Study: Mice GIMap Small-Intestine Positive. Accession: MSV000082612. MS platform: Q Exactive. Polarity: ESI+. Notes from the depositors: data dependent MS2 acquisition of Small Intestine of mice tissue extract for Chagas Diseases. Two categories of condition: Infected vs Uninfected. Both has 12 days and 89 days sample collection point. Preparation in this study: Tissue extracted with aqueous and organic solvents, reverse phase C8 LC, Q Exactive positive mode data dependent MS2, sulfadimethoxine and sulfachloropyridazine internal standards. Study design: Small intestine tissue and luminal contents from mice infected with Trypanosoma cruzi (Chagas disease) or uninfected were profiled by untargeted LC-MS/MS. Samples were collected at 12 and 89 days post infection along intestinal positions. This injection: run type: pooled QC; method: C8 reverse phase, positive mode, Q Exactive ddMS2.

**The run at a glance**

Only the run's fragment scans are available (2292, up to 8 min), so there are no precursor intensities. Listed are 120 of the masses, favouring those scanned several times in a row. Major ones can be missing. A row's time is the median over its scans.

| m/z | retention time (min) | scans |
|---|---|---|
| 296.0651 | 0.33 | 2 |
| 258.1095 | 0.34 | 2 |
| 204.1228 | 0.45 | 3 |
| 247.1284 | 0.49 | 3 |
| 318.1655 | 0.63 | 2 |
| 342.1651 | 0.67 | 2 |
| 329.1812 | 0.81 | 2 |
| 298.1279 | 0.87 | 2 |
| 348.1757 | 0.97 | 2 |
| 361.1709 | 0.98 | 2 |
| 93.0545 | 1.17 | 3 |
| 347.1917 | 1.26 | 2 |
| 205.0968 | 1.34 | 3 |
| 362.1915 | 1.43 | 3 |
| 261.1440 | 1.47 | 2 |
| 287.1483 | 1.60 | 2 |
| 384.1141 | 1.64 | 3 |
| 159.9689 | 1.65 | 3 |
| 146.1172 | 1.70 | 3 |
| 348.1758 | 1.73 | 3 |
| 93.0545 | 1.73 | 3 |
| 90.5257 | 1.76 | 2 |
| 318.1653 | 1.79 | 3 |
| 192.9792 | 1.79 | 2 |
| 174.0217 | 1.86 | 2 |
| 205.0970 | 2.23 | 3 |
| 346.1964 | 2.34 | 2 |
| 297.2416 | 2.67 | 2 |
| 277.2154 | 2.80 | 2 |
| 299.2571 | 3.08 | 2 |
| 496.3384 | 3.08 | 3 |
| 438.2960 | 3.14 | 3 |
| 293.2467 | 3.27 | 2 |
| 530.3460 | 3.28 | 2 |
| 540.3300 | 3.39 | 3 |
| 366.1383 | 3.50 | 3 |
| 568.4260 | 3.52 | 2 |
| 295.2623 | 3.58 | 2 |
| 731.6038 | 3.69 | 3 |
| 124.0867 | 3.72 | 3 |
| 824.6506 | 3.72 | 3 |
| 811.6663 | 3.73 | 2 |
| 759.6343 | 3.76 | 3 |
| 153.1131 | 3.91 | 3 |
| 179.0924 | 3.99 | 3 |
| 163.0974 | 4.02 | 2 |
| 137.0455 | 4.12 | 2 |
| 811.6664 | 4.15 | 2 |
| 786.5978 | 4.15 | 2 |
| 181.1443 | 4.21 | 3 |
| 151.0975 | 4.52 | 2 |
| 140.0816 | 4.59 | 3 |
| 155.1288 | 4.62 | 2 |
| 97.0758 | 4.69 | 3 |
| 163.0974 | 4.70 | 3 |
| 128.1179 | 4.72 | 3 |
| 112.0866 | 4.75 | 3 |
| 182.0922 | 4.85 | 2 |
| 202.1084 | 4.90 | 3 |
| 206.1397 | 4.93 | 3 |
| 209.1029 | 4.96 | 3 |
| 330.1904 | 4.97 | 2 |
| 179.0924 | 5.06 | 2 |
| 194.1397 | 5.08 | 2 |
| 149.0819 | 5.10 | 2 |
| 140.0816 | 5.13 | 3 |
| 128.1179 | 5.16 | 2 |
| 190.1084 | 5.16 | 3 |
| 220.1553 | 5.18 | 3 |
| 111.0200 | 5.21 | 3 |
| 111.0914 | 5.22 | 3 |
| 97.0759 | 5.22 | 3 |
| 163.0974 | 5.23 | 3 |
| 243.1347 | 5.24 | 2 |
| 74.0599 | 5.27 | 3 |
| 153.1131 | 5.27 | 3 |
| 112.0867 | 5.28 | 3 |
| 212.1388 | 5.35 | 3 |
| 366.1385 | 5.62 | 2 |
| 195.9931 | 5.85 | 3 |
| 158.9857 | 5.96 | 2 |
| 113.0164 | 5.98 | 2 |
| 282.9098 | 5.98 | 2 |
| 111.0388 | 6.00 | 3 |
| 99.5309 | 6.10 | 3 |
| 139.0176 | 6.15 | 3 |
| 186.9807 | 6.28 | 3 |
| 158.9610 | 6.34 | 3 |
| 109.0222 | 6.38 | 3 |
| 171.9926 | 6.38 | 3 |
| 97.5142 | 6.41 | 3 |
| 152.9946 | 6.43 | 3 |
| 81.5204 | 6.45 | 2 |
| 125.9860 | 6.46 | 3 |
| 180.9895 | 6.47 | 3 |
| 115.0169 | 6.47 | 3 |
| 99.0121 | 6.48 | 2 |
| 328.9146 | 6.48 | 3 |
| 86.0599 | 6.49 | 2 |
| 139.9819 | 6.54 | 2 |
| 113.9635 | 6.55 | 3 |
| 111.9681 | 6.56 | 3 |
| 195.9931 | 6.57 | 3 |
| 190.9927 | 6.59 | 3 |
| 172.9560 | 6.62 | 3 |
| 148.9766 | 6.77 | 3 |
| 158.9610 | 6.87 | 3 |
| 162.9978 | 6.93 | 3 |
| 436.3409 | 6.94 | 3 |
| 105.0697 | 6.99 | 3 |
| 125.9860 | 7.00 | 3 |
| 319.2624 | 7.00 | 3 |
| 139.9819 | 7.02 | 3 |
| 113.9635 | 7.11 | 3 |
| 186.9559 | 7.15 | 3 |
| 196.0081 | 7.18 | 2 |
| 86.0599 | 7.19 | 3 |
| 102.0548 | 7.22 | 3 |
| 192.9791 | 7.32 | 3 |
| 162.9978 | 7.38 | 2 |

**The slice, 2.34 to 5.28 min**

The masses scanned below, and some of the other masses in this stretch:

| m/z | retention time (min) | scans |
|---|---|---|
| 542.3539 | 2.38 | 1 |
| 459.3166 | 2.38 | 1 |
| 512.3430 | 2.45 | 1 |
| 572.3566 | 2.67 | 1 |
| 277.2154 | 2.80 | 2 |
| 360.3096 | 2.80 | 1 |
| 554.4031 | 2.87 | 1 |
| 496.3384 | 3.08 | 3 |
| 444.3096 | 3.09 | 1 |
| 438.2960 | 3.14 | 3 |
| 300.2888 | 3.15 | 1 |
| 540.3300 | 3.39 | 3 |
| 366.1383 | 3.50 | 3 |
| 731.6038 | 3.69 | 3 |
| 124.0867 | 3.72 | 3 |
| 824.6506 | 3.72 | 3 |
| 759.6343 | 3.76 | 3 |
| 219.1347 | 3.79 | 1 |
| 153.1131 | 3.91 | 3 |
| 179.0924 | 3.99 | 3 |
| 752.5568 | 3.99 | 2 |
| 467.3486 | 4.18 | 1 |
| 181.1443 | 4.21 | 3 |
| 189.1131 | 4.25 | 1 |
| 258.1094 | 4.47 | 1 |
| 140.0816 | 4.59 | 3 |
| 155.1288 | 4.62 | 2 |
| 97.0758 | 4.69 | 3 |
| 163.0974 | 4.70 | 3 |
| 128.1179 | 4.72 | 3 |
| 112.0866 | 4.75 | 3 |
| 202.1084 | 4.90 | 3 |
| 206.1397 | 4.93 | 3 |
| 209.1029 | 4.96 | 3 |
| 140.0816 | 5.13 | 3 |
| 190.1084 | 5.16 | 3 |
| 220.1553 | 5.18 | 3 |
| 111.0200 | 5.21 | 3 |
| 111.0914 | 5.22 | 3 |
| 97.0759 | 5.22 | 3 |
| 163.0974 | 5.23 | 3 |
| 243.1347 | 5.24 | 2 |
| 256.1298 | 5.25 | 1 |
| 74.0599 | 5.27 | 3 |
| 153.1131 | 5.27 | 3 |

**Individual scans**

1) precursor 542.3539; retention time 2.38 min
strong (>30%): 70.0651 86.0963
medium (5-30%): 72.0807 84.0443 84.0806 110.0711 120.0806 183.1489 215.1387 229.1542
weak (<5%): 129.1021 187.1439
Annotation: Ion C26H48N5O7+, likely [M+H]+ of C26H47N5O7; structure open.
Annotated peaks: m/z 70.0651 C4H8N+ | m/z 72.0807 C4H10N+ | m/z 84.0443 C4H6NO+ | m/z 84.0806 C5H10N+ | m/z 86.0963 C5H12N+ | m/z 110.0711 C5H8N3+ | m/z 120.0806 C8H10N+ | m/z 129.1021 C6H13N2O+ | m/z 183.1489 C10H19N2O+ | m/z 187.1439 C9H19N2O2+ | m/z 215.1387 C10H19N2O3+ | m/z 229.1542 C11H21N2O3+

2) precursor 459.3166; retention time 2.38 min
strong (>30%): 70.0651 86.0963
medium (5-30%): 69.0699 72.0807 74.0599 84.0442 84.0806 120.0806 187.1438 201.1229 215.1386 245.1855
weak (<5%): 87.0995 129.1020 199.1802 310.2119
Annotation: Ion C22H43N4O6+, likely [M+H]+ of C22H42N4O6; structure open.
Annotated peaks: m/z 69.0699 C5H9+ | m/z 70.0651 C4H8N+ | m/z 72.0807 C4H10N+ | m/z 74.0599 C3H8NO+ | m/z 84.0442 C4H6NO+ | m/z 84.0806 C5H10N+ | m/z 86.0963 C5H12N+ | m/z 120.0806 C8H10N+ | m/z 129.1020 C6H13N2O+ | m/z 187.1438 C9H19N2O2+ | m/z 199.1802 C11H23N2O+ | m/z 201.1229 C9H17N2O3+ | m/z 215.1386 C10H19N2O3+ | m/z 245.1855 C12H25N2O3+ | m/z 310.2119 C16H28N3O3+

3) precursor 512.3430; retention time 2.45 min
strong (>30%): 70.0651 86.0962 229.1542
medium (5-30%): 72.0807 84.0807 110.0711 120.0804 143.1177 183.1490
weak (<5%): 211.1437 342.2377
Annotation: Ion C25H46N5O6+, likely [M+H]+ of C25H45N5O6; structure open.
Annotated peaks: m/z 70.0651 C4H8N+ | m/z 72.0807 C4H10N+ | m/z 84.0807 C5H10N+ | m/z 86.0962 C5H12N+ | m/z 110.0711 C5H8N3+ | m/z 120.0804 C8H10N+ | m/z 143.1177 C7H15N2O+ | m/z 183.1490 C10H19N2O+ | m/z 211.1437 C11H19N2O2+ | m/z 229.1542 C11H21N2O3+ | m/z 342.2377 C17H32N3O4+

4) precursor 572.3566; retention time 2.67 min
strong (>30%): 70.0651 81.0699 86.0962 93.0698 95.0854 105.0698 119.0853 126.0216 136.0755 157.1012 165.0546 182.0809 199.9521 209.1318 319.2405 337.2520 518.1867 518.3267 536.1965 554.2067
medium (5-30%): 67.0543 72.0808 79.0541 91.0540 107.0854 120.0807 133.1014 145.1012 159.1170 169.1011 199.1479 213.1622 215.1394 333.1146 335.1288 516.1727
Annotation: [M+H]+ of C33H49NO7; best candidate, uncertain: Tyr-CA, CC(CCC(=O)NC(Cc1ccc(O)cc1)C(=O)O)C1CCC2C3C(O)CC4CC(O)CCC4(C)C3CC(O)C12C.
Structure candidates for C33H49NO7 [M+H]+, most likely first: Tyr-CA, CC(CCC(=O)NC(Cc1ccc(O)cc1)C(=O)O)C1CCC2C3C(O)CC4CC(O)CCC4(C)C3CC(O)C12C (54%) | other (46%)
Annotated peaks: m/z 67.0543 C5H7+ | m/z 70.0651 C4H8N+ | m/z 72.0808 C4H10N+ | m/z 79.0541 C6H7+ | m/z 81.0699 C6H9+ | m/z 86.0962 C5H12N+ | m/z 91.0540 C7H7+ | m/z 93.0698 C7H9+ | m/z 95.0854 C7H11+ | m/z 105.0698 C8H9+ | m/z 107.0854 C8H11+ | m/z 119.0853 C9H11+ | m/z 120.0807 C8H10N+ | m/z 133.1014 C10H13+ | m/z 136.0755 C8H10NO+ | m/z 145.1012 C11H13+ | m/z 157.1012 C12H13+ | m/z 159.1170 C12H15+ | m/z 165.0546 C9H9O3+ | m/z 169.1011 C13H13+ | m/z 182.0809 C9H12NO3+ | m/z 199.1479 C15H19+ | m/z 209.1318 C16H17+ | m/z 319.2405 C24H31+ | m/z 337.2520 C24H33O+ | m/z 518.3267 C33H44NO4+

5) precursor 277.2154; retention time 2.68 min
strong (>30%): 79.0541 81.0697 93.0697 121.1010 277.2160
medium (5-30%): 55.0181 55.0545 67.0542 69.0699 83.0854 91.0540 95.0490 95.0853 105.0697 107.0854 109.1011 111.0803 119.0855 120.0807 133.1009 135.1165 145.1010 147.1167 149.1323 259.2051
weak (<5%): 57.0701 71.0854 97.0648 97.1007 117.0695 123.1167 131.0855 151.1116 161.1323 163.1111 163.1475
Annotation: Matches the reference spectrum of FA 18:4: C18H28O2, ion [M+H]+.
Annotated peaks: m/z 55.0545 C4H7+ | m/z 57.0701 C4H9+ | m/z 67.0542 C5H7+ | m/z 69.0699 C5H9+ | m/z 71.0854 C5H11+ | m/z 79.0541 C6H7+ | m/z 81.0697 C6H9+ | m/z 83.0854 C6H11+ | m/z 91.0540 C7H7+ | m/z 93.0697 C7H9+ | m/z 95.0490 C6H7O+ | m/z 95.0853 C7H11+ | m/z 97.0648 C6H9O+ | m/z 97.1007 C7H13+ | m/z 105.0697 C8H9+ | m/z 107.0854 C8H11+ | m/z 109.1011 C8H13+ | m/z 111.0803 C7H11O+ | m/z 117.0695 C9H9+ | m/z 119.0855 C9H11+ | m/z 121.1010 C9H13+ | m/z 123.1167 C9H15+ | m/z 131.0855 C10H11+ | m/z 133.1009 C10H13+ | m/z 135.1165 C10H15+ | m/z 145.1010 C11H13+ | m/z 147.1167 C11H15+ | m/z 149.1323 C11H17+ | m/z 151.1116 C10H15O+ | m/z 161.1323 C12H17+ | m/z 163.1475 C12H19+ | m/z 259.2051 C18H27O+ | m/z 277.2160 C18H29O2+ precursor

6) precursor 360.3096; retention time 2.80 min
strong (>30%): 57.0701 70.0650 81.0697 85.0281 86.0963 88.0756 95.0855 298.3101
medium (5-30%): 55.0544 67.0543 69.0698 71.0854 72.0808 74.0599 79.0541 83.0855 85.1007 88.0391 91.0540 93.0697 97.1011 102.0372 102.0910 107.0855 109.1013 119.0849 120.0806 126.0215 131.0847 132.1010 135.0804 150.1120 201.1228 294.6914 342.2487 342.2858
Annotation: The ion is C20H42NO4+.
Annotated peaks: m/z 55.0544 C4H7+ | m/z 57.0701 C4H9+ | m/z 67.0543 C5H7+ | m/z 69.0698 C5H9+ | m/z 71.0854 C5H11+ | m/z 79.0541 C6H7+ | m/z 81.0697 C6H9+ | m/z 83.0855 C6H11+ | m/z 85.0281 C4H5O2+ | m/z 85.1007 C6H13+ | m/z 91.0540 C7H7+ | m/z 93.0697 C7H9+ | m/z 95.0855 C7H11+ | m/z 97.1011 C7H13+ | m/z 107.0855 C8H11+ | m/z 109.1013 C8H13+ | m/z 119.0849 C9H11+ | m/z 131.0847 C10H11+ | m/z 135.0804 C9H11O+ | m/z 150.1120 C6H16NO3+ | m/z 298.3101 C19H40NO+

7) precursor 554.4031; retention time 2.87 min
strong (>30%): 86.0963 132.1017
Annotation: Formula candidates: C31H56NO7+ 0.75. Assuming C31H56NO7+: assigned ions: 132.1017 C6H14NO2+, 86.0963 C5H12N+. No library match.

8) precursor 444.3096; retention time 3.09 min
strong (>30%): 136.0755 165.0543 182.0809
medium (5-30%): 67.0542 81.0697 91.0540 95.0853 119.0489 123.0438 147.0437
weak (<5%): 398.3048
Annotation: The ion is C27H42NO4+. Possibly formed in the source.
Annotated peaks: m/z 67.0542 C5H7+ | m/z 81.0697 C6H9+ | m/z 91.0540 C7H7+ | m/z 95.0853 C7H11+ | m/z 119.0489 C8H7O+ | m/z 123.0438 C7H7O2+ | m/z 136.0755 C8H10NO+ | m/z 147.0437 C9H7O2+ | m/z 165.0543 C9H9O3+ | m/z 182.0809 C9H12NO3+ | m/z 398.3048 C26H40NO2+

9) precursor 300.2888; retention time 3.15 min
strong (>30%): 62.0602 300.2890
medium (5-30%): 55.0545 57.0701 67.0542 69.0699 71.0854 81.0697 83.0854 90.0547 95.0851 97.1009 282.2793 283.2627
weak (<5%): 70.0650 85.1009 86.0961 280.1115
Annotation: N-acylethanolamine; NAE 16:0; C18H37NO2; [M+H]+.
Annotated peaks: m/z 55.0545 C4H7+ | m/z 57.0701 C4H9+ | m/z 62.0602 C2H8NO+ | m/z 67.0542 C5H7+ | m/z 69.0699 C5H9+ | m/z 70.0650 C4H8N+ | m/z 71.0854 C5H11+ | m/z 81.0697 C6H9+ | m/z 83.0854 C6H11+ | m/z 85.1009 C6H13+ | m/z 90.0547 C3H8NO2+ | m/z 95.0851 C7H11+ | m/z 97.1009 C7H13+ | m/z 282.2793 C18H36NO+ | m/z 283.2627 C18H35O2+ | m/z 300.2890 C18H38NO2+ precursor

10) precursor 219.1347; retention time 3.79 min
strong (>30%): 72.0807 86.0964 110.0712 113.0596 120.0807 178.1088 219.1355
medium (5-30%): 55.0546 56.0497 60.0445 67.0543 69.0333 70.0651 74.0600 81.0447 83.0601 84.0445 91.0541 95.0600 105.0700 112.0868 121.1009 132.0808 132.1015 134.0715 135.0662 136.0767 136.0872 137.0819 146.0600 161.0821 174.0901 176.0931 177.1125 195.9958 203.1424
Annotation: The ion is C10H15N6+. Another ion of the same compound would help confirm this.
Annotated peaks: m/z 55.0546 C4H7+ | m/z 56.0497 C3H6N+ | m/z 67.0543 C5H7+ | m/z 70.0651 C4H8N+ | m/z 72.0807 C4H10N+ | m/z 81.0447 C4H5N2+ | m/z 83.0601 C4H7N2+ | m/z 86.0964 C5H12N+ | m/z 95.0600 C5H7N2+ | m/z 110.0712 C5H8N3+ | m/z 112.0868 C5H10N3+ | m/z 134.0715 C7H8N3+ | m/z 135.0662 C6H7N4+ | m/z 136.0872 C7H10N3+ | m/z 137.0819 C6H9N4+ | m/z 161.0821 C8H9N4+ | m/z 176.0931 C8H10N5+ | m/z 178.1088 C8H12N5+ | m/z 219.1355 C10H15N6+ precursor

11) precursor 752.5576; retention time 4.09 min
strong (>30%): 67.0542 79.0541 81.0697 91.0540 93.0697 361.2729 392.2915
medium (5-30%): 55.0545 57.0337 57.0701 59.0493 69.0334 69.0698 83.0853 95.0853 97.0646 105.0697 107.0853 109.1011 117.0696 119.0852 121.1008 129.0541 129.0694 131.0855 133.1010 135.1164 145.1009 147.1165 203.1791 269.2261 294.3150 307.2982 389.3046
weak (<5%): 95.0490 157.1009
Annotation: [M+H]+ of C43H78NO7P. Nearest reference: PE O-38:5; the fit is partial.
Annotated peaks: m/z 91.0540 C7H7+ | m/z 93.0697 C7H9+ | m/z 95.0853 C7H11+ | m/z 97.0646 C6H9O+ | m/z 105.0697 C8H9+ | m/z 107.0853 C8H11+ | m/z 109.1011 C8H13+ | m/z 117.0696 C9H9+ | m/z 119.0852 C9H11+ | m/z 121.1008 C9H13+ | m/z 129.0541 C6H9O3+ | m/z 129.0694 C10H9+ | m/z 131.0855 C10H11+ | m/z 133.1010 C10H13+ | m/z 135.1164 C10H15+ | m/z 145.1009 C11H13+ | m/z 147.1165 C11H15+ | m/z 157.1009 C12H13+ | m/z 203.1791 C15H23+ | m/z 269.2261 C20H29+ | m/z 294.3150 C20H40N+ | m/z 307.2982 C21H39O+ | m/z 361.2729 C23H37O3+ | m/z 389.3046 C25H41O3+ | m/z 392.2915 C20H43NO4P+

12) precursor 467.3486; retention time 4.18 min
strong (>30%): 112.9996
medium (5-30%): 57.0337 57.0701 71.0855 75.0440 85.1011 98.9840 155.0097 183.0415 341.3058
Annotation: Ion C24H52O6P+, likely [M+H]+ of C24H51O6P; structure open. Class: Glycerophospholipids.
Structure candidates for C24H51O6P [M+H]+, most likely first: CCCCCCCCCCCCCCCCCCCCOCC(O)COP(=O)(O)OC (in silico) (16%) | COP(=O)(O)OCC(O)COCCC(C)CCCC(C)CCCC(C)CCCC(C)C (in silico) (6%) | other (78%)
Annotated peaks: m/z 57.0337 C3H5O+ | m/z 57.0701 C4H9+ | m/z 71.0855 C5H11+ | m/z 75.0440 C3H7O2+ | m/z 85.1011 C6H13+ | m/z 98.9840 H4O4P+ | m/z 112.9996 CH6O4P+ | m/z 155.0097 C3H8O5P+ | m/z 183.0415 C5H12O5P+ | m/z 341.3058 C21H41O3+

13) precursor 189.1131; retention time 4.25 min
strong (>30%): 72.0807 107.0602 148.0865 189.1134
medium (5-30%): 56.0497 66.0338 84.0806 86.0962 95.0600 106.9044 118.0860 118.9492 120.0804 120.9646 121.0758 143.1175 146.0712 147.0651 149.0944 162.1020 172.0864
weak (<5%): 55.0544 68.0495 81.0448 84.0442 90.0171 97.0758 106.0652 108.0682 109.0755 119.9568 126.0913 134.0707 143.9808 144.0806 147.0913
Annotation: Best ion formula, uncertain: C10H13N4+.
Annotated peaks: m/z 55.0544 C4H7+ | m/z 56.0497 C3H6N+ | m/z 66.0338 C4H4N+ | m/z 68.0495 C4H6N+ | m/z 72.0807 C4H10N+ | m/z 81.0448 C4H5N2+ | m/z 84.0806 C5H10N+ | m/z 95.0600 C5H7N2+ | m/z 97.0758 C5H9N2+ | m/z 106.0652 C7H8N+ | m/z 107.0602 C6H7N2+ | m/z 109.0755 C6H9N2+ | m/z 120.0804 C8H10N+ | m/z 121.0758 C7H9N2+ | m/z 134.0707 C7H8N3+ | m/z 146.0712 C8H8N3+ | m/z 147.0913 C9H11N2+ | m/z 148.0865 C8H10N3+ | m/z 149.0944 C8H11N3+• | m/z 162.1020 C9H12N3+ | m/z 172.0864 C10H10N3+ | m/z 189.1134 C10H13N4+ precursor

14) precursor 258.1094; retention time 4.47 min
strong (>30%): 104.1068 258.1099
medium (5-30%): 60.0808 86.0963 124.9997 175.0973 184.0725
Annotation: Putatively Glycero-3-phosphocholine (C8H21NO6P, [M]+): C[N+](C)(C)CCOP(=O)(O)OCC(O)CO.
Annotated peaks: m/z 60.0808 C3H10N+ | m/z 86.0963 C5H12N+ | m/z 104.1068 C5H14NO+ | m/z 124.9997 C2H6O4P+ | m/z 184.0725 C5H15NO4P+ | m/z 258.1099 C8H21NO6P+ precursor

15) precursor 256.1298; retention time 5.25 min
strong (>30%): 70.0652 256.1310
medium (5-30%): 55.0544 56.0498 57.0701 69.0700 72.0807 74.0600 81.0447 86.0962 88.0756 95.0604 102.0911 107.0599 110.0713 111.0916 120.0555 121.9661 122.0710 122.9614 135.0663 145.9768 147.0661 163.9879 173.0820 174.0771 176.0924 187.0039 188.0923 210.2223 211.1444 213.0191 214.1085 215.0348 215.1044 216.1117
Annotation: The ion is C12H14N7+. Another ion of the same compound would help confirm this.
Annotated peaks: m/z 55.0544 C4H7+ | m/z 56.0498 C3H6N+ | m/z 57.0701 C4H9+ | m/z 69.0700 C5H9+ | m/z 70.0652 C4H8N+ | m/z 72.0807 C4H10N+ | m/z 81.0447 C4H5N2+ | m/z 95.0604 C5H7N2+ | m/z 107.0599 C6H7N2+ | m/z 110.0713 C5H8N3+ | m/z 111.0916 C6H11N2+ | m/z 120.0555 C6H6N3+ | m/z 122.0710 C6H8N3+ | m/z 135.0663 C6H7N4+ | m/z 147.0661 C7H7N4+ | m/z 173.0820 C9H9N4+ | m/z 174.0771 C8H8N5+ | m/z 176.0924 C8H10N5+ | m/z 188.0923 C9H10N5+ | m/z 214.1085 C11H12N5+ | m/z 215.1044 C10H11N6+ | m/z 216.1117 C10H12N6+• | m/z 256.1310 C12H14N7+ precursor

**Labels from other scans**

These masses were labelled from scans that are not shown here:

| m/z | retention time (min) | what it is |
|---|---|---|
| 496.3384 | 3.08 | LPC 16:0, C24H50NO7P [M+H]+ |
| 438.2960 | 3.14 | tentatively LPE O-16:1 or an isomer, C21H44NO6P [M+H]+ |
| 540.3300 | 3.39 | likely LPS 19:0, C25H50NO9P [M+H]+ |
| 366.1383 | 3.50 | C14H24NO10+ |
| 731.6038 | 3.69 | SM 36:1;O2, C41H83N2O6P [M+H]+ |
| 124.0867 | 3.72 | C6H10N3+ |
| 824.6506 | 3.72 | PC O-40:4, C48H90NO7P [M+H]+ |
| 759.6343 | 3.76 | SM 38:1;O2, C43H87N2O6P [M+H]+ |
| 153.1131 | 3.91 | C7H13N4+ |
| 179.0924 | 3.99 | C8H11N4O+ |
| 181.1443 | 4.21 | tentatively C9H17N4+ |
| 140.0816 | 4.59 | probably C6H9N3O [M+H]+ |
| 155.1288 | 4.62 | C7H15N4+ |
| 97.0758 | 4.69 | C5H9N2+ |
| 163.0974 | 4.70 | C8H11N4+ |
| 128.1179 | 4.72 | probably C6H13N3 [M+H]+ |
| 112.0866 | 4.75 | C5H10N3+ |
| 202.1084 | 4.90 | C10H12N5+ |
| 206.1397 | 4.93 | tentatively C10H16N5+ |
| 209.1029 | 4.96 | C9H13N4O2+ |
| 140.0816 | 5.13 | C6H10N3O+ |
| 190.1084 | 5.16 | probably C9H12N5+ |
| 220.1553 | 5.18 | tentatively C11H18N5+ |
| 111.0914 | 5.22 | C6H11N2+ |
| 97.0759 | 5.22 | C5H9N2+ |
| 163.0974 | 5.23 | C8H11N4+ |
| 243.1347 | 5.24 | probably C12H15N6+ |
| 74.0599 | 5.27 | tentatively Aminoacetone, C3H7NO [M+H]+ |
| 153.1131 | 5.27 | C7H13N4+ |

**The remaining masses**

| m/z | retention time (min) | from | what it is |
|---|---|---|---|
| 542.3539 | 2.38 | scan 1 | probably C26H47N5O7 [M+H]+ |
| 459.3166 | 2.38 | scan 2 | probably C22H42N4O6 [M+H]+ |
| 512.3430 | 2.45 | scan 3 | probably C25H45N5O6 [M+H]+ |
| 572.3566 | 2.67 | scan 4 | tentatively Tyr-CA, C33H49NO7 [M+H]+ |
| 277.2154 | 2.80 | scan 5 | putatively FA 18:4, C18H28O2 [M+H]+ |
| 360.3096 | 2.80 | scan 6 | C20H42NO4+ |
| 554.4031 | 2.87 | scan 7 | not assigned |
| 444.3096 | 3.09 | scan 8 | C27H42NO4+ |
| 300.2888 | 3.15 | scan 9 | NAE 16:0, C18H37NO2 [M+H]+ |
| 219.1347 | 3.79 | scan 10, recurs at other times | probably C10H15N6+ (perhaps background, or a peak's tail) |
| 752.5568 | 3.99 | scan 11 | tentatively PE O-38:5 or an isomer, C43H78NO7P [M+H]+ |
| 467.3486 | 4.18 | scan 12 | probably C24H51O6P [M+H]+ |
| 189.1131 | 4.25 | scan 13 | tentatively C10H13N4+ |
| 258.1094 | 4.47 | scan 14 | putatively Glycero-3-phosphocholine, C8H21NO6P [M]+ |
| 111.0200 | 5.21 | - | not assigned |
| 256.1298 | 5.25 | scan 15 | probably C12H14N7+ |